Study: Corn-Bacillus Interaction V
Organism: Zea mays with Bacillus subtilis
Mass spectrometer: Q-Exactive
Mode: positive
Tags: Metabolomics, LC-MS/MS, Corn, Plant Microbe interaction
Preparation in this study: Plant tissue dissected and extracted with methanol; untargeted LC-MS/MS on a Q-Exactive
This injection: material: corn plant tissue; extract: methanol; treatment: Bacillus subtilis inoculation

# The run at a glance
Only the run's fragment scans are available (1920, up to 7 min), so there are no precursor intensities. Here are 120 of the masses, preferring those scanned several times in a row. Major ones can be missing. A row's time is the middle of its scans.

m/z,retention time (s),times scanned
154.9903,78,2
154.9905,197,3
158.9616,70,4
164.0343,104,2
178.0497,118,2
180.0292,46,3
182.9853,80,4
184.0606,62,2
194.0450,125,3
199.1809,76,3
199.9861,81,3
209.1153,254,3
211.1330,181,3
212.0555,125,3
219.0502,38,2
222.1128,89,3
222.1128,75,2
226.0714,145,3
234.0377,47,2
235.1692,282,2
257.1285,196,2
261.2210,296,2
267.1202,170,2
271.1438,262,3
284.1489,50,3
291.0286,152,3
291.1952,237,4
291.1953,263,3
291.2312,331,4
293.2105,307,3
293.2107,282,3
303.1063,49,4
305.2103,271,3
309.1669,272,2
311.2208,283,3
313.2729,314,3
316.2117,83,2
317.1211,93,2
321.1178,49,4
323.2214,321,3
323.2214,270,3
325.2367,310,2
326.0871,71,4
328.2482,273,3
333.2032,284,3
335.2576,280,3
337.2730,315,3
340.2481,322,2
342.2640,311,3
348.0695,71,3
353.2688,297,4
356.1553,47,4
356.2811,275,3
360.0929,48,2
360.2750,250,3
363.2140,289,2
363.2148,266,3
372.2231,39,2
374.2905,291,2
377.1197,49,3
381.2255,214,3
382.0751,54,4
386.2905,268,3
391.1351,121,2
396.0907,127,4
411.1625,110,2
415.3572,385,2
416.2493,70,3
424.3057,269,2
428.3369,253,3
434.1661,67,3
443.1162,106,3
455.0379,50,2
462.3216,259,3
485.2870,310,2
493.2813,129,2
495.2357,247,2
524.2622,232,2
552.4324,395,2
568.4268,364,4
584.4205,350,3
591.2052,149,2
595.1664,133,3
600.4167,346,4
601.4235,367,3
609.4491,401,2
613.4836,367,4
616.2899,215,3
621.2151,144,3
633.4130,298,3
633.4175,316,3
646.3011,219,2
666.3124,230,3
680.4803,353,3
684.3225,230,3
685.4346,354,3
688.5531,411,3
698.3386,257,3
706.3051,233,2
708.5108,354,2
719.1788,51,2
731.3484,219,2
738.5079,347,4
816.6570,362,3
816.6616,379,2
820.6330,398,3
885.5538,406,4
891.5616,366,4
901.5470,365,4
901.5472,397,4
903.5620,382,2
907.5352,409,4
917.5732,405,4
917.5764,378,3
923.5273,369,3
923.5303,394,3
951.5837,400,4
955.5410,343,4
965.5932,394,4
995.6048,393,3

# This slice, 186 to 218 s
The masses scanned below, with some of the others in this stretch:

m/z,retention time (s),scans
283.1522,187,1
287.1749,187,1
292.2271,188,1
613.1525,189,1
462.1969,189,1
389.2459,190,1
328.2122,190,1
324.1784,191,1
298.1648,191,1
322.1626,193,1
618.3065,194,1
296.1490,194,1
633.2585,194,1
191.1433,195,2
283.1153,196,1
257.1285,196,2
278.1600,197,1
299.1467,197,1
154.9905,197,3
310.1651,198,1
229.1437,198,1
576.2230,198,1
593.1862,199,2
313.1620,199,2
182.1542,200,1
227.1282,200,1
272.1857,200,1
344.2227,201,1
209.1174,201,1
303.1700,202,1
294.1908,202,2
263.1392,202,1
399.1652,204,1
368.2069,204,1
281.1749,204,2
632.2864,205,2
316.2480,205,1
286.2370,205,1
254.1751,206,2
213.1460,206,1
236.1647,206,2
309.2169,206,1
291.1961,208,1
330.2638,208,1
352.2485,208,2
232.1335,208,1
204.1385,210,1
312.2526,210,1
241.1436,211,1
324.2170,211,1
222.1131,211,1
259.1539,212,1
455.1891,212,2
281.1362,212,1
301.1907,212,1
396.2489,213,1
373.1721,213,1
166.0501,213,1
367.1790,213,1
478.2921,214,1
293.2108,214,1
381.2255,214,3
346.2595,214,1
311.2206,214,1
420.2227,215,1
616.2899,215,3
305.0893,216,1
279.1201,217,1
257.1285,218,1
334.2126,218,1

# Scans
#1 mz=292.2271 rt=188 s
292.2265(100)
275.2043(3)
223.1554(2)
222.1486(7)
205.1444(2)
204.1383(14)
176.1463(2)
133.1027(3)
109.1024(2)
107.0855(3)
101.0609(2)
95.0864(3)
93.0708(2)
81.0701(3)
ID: Ion C18H30NO2+, likely [M+H]+ of C18H29NO2; structure open. Estimated probability 0.91.
Fragment ions: 81.0701 C6H9+; 93.0708 C7H9+ (loss of C11H21NO2); 95.0864 C7H11+ (loss of C11H19NO2); 107.0855 C8H11+ (loss of C10H19NO2); 204.1383 C13H18NO+ (loss of C5H12O); 222.1486 C13H20NO2+ (loss of C5H10); 223.1554 C13H21NO2+•; 292.2265 precursor

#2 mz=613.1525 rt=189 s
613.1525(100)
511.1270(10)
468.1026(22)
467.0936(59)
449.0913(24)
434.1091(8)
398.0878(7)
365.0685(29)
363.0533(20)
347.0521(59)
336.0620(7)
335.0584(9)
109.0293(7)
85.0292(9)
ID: Ion C28H30NaO14+, likely [M+Na]+ of C28H30O14; structure open. Estimated probability 0.95. Likely class: Flavonoids.
Fragment ions: 85.0292 C4H5O2+; 109.0293 C6H5O2+; 335.0584 C10H16NaO11+; 347.0521 C18H12NaO6+; 363.0533 C11H16NaO12+; 365.0685 C11H18NaO12+; 467.0936 C22H20NaO10+ (loss of C6H10O4); 613.1525 precursor

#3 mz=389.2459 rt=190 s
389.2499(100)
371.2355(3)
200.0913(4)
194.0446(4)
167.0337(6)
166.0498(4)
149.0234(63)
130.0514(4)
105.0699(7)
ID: Candidate ion formulas, none certain: C19H37N2O4S+ 0.56. If right, neutral C19H36N2O4S, [M+H]+. Under C19H37N2O4S+: assigned ions: 371.2355 C19H35N2O3S+, 200.0913 C9H14NO4+, 167.0337 C8H7O4+, 166.0498 C8H8NO3+, 149.0234 C8H5O3+, 105.0699 C8H9+. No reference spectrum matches.

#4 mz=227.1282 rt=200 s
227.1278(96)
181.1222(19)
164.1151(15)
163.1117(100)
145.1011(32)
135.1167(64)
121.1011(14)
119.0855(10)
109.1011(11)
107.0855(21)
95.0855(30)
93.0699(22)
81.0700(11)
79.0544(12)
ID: Composition C12H19O4+; not identified further. Estimated probability 1.00.
Fragment ions: 79.0544 C6H7+ (loss of C6H12O4); 81.0700 C6H9+ (loss of C6H10O4); 93.0699 C7H9+ (loss of C5H10O4); 95.0855 C7H11+ (loss of C5H8O4); 107.0855 C8H11+ (loss of C4H8O4); 109.1011 C8H13+ (loss of C4H6O4); 119.0855 C9H11+ (loss of C3H8O4); 135.1167 C10H15+ (loss of C2H4O4); 145.1011 C11H13+; 163.1117 C11H15O+ (loss of CH2O2 + H2O); 181.1222 C11H17O2+ (loss of CH2O2); 227.1278 precursor

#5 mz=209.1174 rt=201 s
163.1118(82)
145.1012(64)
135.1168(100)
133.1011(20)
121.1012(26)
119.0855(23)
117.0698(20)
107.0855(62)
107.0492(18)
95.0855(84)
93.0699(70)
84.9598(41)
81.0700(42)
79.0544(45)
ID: Composition C12H17O3+; not identified further. Estimated probability 1.00.
Fragment ions: 79.0544 C6H7+ (loss of C6H10O3); 81.0700 C6H9+ (loss of C6H8O3); 93.0699 C7H9+ (loss of C5H8O3); 95.0855 C7H11+ (loss of C5H6O3); 107.0492 C7H7O+ (loss of C5H10O2); 107.0855 C8H11+ (loss of C4H6O3); 117.0698 C9H9+ (loss of C3H8O3); 119.0855 C9H11+ (loss of C3H6O3); 133.1011 C10H13+ (loss of C2H4O3); 135.1168 C10H15+ (loss of C2H2O3); 145.1012 C11H13+ (loss of CH2O2 + H2O); 163.1118 C11H15O+ (loss of CH2O2)

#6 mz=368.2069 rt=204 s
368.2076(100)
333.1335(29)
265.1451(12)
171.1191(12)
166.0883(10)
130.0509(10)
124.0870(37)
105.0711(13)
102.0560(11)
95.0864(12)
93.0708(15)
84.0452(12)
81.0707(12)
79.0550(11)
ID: Fragments with one fitting formula: 95.0864 C7H11+, 93.0708 C7H9+, 84.0452 C4H6NO+, 81.0707 C6H9+, 79.0550 C6H7+. Often a marker: 84.0452 (glutamate or glutamine fragment); isomers are possible. No formula scored well. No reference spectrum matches.

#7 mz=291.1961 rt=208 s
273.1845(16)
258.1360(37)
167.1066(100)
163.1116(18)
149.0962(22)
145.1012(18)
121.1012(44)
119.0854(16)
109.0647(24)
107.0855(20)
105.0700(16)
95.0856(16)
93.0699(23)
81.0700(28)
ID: Composition C18H27O3+; not identified further. Estimated probability 1.00.
Fragment ions: 81.0700 C6H9+; 93.0699 C7H9+ (loss of C11H18O3); 95.0856 C7H11+ (loss of C11H16O3); 105.0700 C8H9+ (loss of C10H18O3); 107.0855 C8H11+ (loss of C10H16O3); 109.0647 C7H9O+ (loss of C11H18O2); 119.0854 C9H11+ (loss of C9H16O3); 145.1012 C11H13+ (loss of C7H14O3); 149.0962 C10H13O+ (loss of C8H14O2); 163.1116 C11H15O+ (loss of C7H12O2); 167.1066 C10H15O2+ (loss of C8H12O); 273.1845 C18H25O2+ (loss of H2O)

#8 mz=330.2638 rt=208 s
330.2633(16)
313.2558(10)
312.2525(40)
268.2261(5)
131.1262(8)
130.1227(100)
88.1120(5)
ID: Composition C18H36NO4+; not identified further. Estimated probability 0.99.
Fragment ions: 88.1120 C5H14N+; 130.1227 C7H16NO+; 268.2261 C16H30NO2+ (loss of C2H6O2); 312.2525 C18H34NO3+ (loss of H2O); 330.2633 precursor

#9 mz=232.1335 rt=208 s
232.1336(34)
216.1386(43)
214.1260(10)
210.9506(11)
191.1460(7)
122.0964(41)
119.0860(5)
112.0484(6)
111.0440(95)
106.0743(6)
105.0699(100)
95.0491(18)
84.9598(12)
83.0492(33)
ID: Ion C14H18NO2+, likely [M+H]+ of C14H17NO2; structure open. Estimated probability 0.98.
Fragment ions: 83.0492 C5H7O+ (loss of C9H11NO); 95.0491 C6H7O+ (loss of C8H11NO); 105.0699 C8H9+ (loss of C6H9NO2); 111.0440 C6H7O2+ (loss of C8H11N); 119.0860 C9H11+ (loss of C5H7NO2); 122.0964 C8H12N+ (loss of C6H6O2); 232.1336 precursor
Candidates for C14H17NO2 [M+H]+, with the chance of each: [5-[(2-phenylethylamino)methyl]furan-2-yl]methanol, OCc1ccc(CNCCc2ccccc2)o1: 13%; something else: 87%

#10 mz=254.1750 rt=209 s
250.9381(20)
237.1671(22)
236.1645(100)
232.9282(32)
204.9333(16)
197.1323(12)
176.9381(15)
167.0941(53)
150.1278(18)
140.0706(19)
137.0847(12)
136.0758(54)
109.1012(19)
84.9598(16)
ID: Ion C14H24NO3+, likely [M+H]+ of C14H23NO3; structure open. Estimated probability 0.92.
Fragment ions: 109.1012 C8H13+ (loss of C6H11NO3); 136.0758 C8H10NO+ (loss of C6H14O2); 140.0706 C7H10NO2+ (loss of C7H14O); 150.1278 C10H16N+ (loss of C4H8O3); 167.0941 C9H13NO2+•; 236.1645 C14H22NO2+ (loss of H2O)

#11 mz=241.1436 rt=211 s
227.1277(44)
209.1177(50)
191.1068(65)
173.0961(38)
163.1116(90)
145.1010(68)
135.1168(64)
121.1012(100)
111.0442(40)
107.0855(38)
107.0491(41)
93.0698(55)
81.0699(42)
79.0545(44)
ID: Ion C13H21O4+, likely [M+H]+ of C13H20O4; structure open. Estimated probability 0.91.
Fragment ions: 79.0545 C6H7+ (loss of C7H14O4); 81.0699 C6H9+ (loss of C7H12O4); 93.0698 C7H9+ (loss of C6H12O4); 107.0491 C7H7O+ (loss of C6H14O3); 107.0855 C8H11+ (loss of C5H10O4); 111.0442 C6H7O2+ (loss of C7H14O2); 135.1168 C10H15+ (loss of C3H6O4); 145.1010 C11H13+; 163.1116 C11H15O+ (loss of C2H6O3); 173.0961 C12H13O+; 191.1068 C12H15O2+; 209.1177 C12H17O3+ (loss of CH4O); 227.1277 C12H19O4+ (loss of CH2)

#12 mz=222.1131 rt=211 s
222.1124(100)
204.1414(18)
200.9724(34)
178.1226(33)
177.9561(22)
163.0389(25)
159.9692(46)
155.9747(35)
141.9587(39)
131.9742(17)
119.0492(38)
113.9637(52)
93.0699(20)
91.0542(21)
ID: Tentative composition C12H16NO3+. A better scan would help confirm this. Some main peaks are unassigned, so the spectrum may be mixed.

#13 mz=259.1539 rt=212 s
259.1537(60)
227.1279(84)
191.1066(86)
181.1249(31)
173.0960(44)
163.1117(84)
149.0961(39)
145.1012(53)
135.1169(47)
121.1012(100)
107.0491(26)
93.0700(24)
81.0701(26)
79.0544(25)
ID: Composition C13H23O5+; not identified further. Estimated probability 1.00.
Fragment ions: 79.0544 C6H7+ (loss of C7H16O5); 81.0701 C6H9+ (loss of C7H14O5); 93.0700 C7H9+ (loss of C6H14O5); 107.0491 C7H7O+; 135.1169 C10H15+ (loss of C3H8O5); 145.1012 C11H13+; 149.0961 C10H13O+; 163.1117 C11H15O+; 173.0960 C12H13O+; 191.1066 C12H15O2+; 227.1279 C12H19O4+ (loss of CH4O); 259.1537 precursor

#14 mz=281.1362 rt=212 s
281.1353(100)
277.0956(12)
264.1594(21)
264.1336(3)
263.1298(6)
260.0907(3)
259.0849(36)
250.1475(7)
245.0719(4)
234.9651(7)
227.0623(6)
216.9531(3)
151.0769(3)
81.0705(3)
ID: Composition C13H22NaO5+; not identified further. A better scan would help confirm this.

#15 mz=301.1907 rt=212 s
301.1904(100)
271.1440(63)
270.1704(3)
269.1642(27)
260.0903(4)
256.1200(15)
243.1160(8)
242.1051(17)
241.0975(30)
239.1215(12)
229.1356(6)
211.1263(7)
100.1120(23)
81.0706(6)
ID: Ion C18H25N2O2+, likely [M+H]+ of C18H24N2O2; structure open. A better scan would help confirm this. Estimated probability 0.77.
Fragment ions: 81.0706 C6H9+; 100.1120 C6H14N+; 269.1642 C17H21N2O+ (loss of CH4O); 271.1440 C16H19N2O2+ (loss of C2H6); 301.1904 precursor

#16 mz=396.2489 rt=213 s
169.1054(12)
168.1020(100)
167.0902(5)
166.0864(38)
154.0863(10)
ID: Candidate ion formulas, none certain: C20H34N3O5+ 0.43. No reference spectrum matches.

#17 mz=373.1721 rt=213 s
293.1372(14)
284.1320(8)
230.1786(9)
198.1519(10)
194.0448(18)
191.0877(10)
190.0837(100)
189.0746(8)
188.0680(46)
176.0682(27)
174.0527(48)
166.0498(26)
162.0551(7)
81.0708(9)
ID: Fragments with one fitting formula: 81.0708 C6H9+. No formula scored well. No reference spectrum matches.

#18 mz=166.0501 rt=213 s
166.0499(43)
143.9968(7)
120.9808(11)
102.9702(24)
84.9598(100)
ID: Reads as calcium adduct ion (CaC2H12N3O3+). Estimated probability 0.59.

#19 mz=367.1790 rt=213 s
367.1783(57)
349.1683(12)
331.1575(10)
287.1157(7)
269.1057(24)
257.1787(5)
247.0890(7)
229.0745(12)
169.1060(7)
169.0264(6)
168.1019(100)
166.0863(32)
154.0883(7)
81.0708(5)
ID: Losses from the precursor: H2O to 349.1683, 2 H2O to 331.1575. No formula scored well. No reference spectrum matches.

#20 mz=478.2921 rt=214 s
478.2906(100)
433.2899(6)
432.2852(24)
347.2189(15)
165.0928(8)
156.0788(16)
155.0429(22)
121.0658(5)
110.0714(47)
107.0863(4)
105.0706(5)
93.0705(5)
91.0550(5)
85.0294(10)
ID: Losses from the precursor: CH2O2 to 432.2852. Fragments with one fitting formula: 121.0658 C8H9O+, 107.0863 C8H11+, 105.0706 C8H9+, 93.0705 C7H9+, 91.0550 C7H7+, 85.0294 C4H5O2+. No formula scored well. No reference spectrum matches. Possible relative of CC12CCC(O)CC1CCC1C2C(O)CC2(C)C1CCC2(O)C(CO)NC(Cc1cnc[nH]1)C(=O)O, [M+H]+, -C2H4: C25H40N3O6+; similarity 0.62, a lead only.

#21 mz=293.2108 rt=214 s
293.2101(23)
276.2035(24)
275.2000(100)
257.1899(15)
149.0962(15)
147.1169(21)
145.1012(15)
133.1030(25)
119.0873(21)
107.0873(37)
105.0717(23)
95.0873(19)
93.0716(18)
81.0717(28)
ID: Composition C18H29O3+; not identified further. A better scan would help confirm this. Some main peaks are unassigned, so the spectrum may be mixed.

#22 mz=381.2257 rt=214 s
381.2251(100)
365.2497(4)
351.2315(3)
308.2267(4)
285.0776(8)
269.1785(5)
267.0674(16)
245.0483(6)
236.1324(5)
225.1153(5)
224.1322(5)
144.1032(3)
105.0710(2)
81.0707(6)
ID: Tentative composition C21H33O6+. A better scan would help confirm this.

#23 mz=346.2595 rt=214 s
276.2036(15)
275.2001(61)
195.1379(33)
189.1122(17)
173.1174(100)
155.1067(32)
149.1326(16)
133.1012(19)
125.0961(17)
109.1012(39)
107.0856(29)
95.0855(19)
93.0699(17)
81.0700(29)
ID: Ion C18H36NO5+, likely [M+NH4]+ of C18H32O5; structure open. Estimated probability 0.98. Likely class: Fatty Acyls.
Fragment ions: 81.0700 C6H9+; 93.0699 C7H9+; 95.0855 C7H11+; 107.0856 C8H11+; 109.1012 C8H13+; 125.0961 C8H13O+; 133.1012 C10H13+; 149.1326 C11H17+; 155.1067 C9H15O2+ (loss of C9H21NO3); 173.1174 C9H17O3+ (loss of C9H19NO2); 189.1122 C9H17O4+ (loss of C9H19NO); 275.2001 C18H27O2+

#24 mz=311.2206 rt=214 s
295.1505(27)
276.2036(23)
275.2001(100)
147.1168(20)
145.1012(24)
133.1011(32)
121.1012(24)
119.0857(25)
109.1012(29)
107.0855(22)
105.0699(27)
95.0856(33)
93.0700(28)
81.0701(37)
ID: Elutes with scan 23, and the two masses fit one molecule, C18H32O5, as [M+NH4]+ there and [M+H-H2O]+ here. The ion is then C18H31O4+.
Fragment ions: 81.0701 C6H9+; 93.0700 C7H9+; 95.0856 C7H11+; 105.0699 C8H9+; 107.0855 C8H11+; 109.1012 C8H13+; 119.0857 C9H11+ (loss of C9H20O4); 133.1011 C10H13+ (loss of C8H18O4); 145.1012 C11H13+; 147.1168 C11H15+ (loss of C7H16O4); 275.2001 C18H27O2+ (loss of 2 H2O)

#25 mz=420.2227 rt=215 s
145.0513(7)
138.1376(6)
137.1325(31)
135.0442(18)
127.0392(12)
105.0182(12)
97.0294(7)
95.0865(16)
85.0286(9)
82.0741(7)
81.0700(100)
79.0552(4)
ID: Ion C19H34NO9+, likely [M+NH4]+ of C19H30O9; structure open. Estimated probability 0.96.
Fragment ions: 79.0552 C6H7+; 81.0700 C6H9+; 85.0286 C4H5O2+; 95.0865 C7H11+; 97.0294 C5H5O2+; 105.0182 C3H5O4+; 127.0392 C6H7O3+; 135.0442 C8H7O2+; 137.1325 C10H17+
Candidates for C19H30O9 [M+NH4]+, with the chance of each: C=CC(C)(CCC=C(C)C)OC1OC(COC(=O)CC(=O)O)C(O)C(O)C1O: 44%; CC(C)=CCCC(C)=CCOC1OC(COC(=O)CC(=O)O)C(O)C(O)C1O: 33%; something else: 23%

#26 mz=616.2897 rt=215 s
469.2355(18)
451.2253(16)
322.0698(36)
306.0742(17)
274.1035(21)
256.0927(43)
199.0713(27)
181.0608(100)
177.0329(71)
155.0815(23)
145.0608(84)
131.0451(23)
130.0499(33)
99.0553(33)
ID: Fragments with one fitting formula: 145.0608 C5H9N2O3+, 130.0499 C5H8NO3+, 99.0553 C4H7N2O+. No formula scored well. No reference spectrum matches.

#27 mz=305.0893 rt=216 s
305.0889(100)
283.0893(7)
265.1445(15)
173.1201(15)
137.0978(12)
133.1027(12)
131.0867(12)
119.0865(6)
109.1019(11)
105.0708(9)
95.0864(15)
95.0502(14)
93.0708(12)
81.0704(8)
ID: Tentative composition C16H14N2NaO3+. A better scan would help confirm this.

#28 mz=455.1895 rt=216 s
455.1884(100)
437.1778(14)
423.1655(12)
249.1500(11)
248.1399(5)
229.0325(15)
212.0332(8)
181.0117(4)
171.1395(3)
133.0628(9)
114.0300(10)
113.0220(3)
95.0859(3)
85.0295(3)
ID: Tentative composition C24H25F2N4O3+. Estimated probability 0.51.
Fragment ions: 95.0859 C7H11+; 113.0220 C3H3N3O2+•; 114.0300 C3H4N3O2+; 133.0628 C7H7N3+•; 423.1655 C23H21F2N4O2+ (loss of CH4O); 437.1778 C24H23F2N4O2+ (loss of H2O); 455.1884 precursor

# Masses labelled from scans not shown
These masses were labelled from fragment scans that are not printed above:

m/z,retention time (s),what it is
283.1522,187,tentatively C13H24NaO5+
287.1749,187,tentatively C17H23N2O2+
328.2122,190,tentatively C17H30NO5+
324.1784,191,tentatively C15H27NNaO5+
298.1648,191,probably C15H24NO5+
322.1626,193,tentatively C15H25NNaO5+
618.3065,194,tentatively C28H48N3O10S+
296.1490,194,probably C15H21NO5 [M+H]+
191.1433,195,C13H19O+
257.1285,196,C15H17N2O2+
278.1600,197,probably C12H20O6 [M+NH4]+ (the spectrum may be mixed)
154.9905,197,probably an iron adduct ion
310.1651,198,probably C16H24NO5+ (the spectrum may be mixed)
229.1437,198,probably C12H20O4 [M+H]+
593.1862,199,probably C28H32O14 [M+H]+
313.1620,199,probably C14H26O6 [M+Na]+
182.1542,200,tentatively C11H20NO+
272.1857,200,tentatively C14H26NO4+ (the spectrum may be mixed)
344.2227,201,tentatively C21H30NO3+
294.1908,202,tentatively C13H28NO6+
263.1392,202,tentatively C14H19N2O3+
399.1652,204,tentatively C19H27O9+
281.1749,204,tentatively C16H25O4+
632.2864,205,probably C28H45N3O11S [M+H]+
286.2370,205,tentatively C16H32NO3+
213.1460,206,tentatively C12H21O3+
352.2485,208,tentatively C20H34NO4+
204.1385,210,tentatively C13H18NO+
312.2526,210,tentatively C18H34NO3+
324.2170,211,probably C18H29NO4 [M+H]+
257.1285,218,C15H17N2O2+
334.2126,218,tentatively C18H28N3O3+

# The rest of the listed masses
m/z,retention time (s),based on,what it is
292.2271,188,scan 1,probably C18H29NO2 [M+H]+
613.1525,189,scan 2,probably C28H30O14 [M+Na]+
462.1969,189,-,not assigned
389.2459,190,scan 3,not assigned
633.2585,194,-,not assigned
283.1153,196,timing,probably [M+Na]+ of the molecule that gives 278.1600 (C12H20O6)
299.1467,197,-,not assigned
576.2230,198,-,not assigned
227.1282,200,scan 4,C12H19O4+
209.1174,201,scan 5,C12H17O3+
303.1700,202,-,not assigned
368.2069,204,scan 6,not assigned
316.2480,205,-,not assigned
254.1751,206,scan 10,probably C14H23NO3 [M+H]+
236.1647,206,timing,probably [M+H-H2O]+ of the molecule that gives 254.1751 (C14H23NO3)
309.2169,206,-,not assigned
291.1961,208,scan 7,C18H27O3+
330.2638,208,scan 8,C18H36NO4+
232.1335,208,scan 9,probably C14H17NO2 [M+H]+
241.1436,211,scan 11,probably C13H20O4 [M+H]+
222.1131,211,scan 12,tentatively C12H16NO3+ (the spectrum may be mixed)
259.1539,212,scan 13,C13H23O5+
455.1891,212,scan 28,tentatively C24H25F2N4O3+
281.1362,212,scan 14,probably C13H22NaO5+
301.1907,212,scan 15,probably C18H24N2O2 [M+H]+
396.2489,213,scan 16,not assigned
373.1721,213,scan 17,not assigned
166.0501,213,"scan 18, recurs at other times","probably a calcium adduct ion (perhaps background, or a peak's tail)"
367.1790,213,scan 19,not assigned
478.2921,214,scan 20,not assigned
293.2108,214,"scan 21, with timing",probably [M+H-2H2O]+ of the molecule that gives 346.2595 (C18H32O5)
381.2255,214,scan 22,tentatively C21H33O6+
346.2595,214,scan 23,probably C18H32O5 [M+NH4]+
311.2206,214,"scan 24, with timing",probably [M+H-H2O]+ of the molecule that gives 346.2595 (C18H32O5)
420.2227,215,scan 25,probably C19H30O9 [M+NH4]+
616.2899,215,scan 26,not assigned
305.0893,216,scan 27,tentatively C16H14N2NaO3+
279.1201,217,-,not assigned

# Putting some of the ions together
- At 197 s, 2 masses probably come from one molecule, C12H20O6: 278.1600 [M+NH4]+ and 283.1153 [M+Na]+.
- At 206 s, 2 masses probably come from one molecule, C14H23NO3: 254.1751 [M+H]+ and 236.1647 [M+H-H2O]+.
- At 214 s, 3 masses probably come from one molecule, C18H32O5: 346.2595 [M+NH4]+, 311.2206 [M+H-H2O]+ and 293.2108 [M+H-2H2O]+.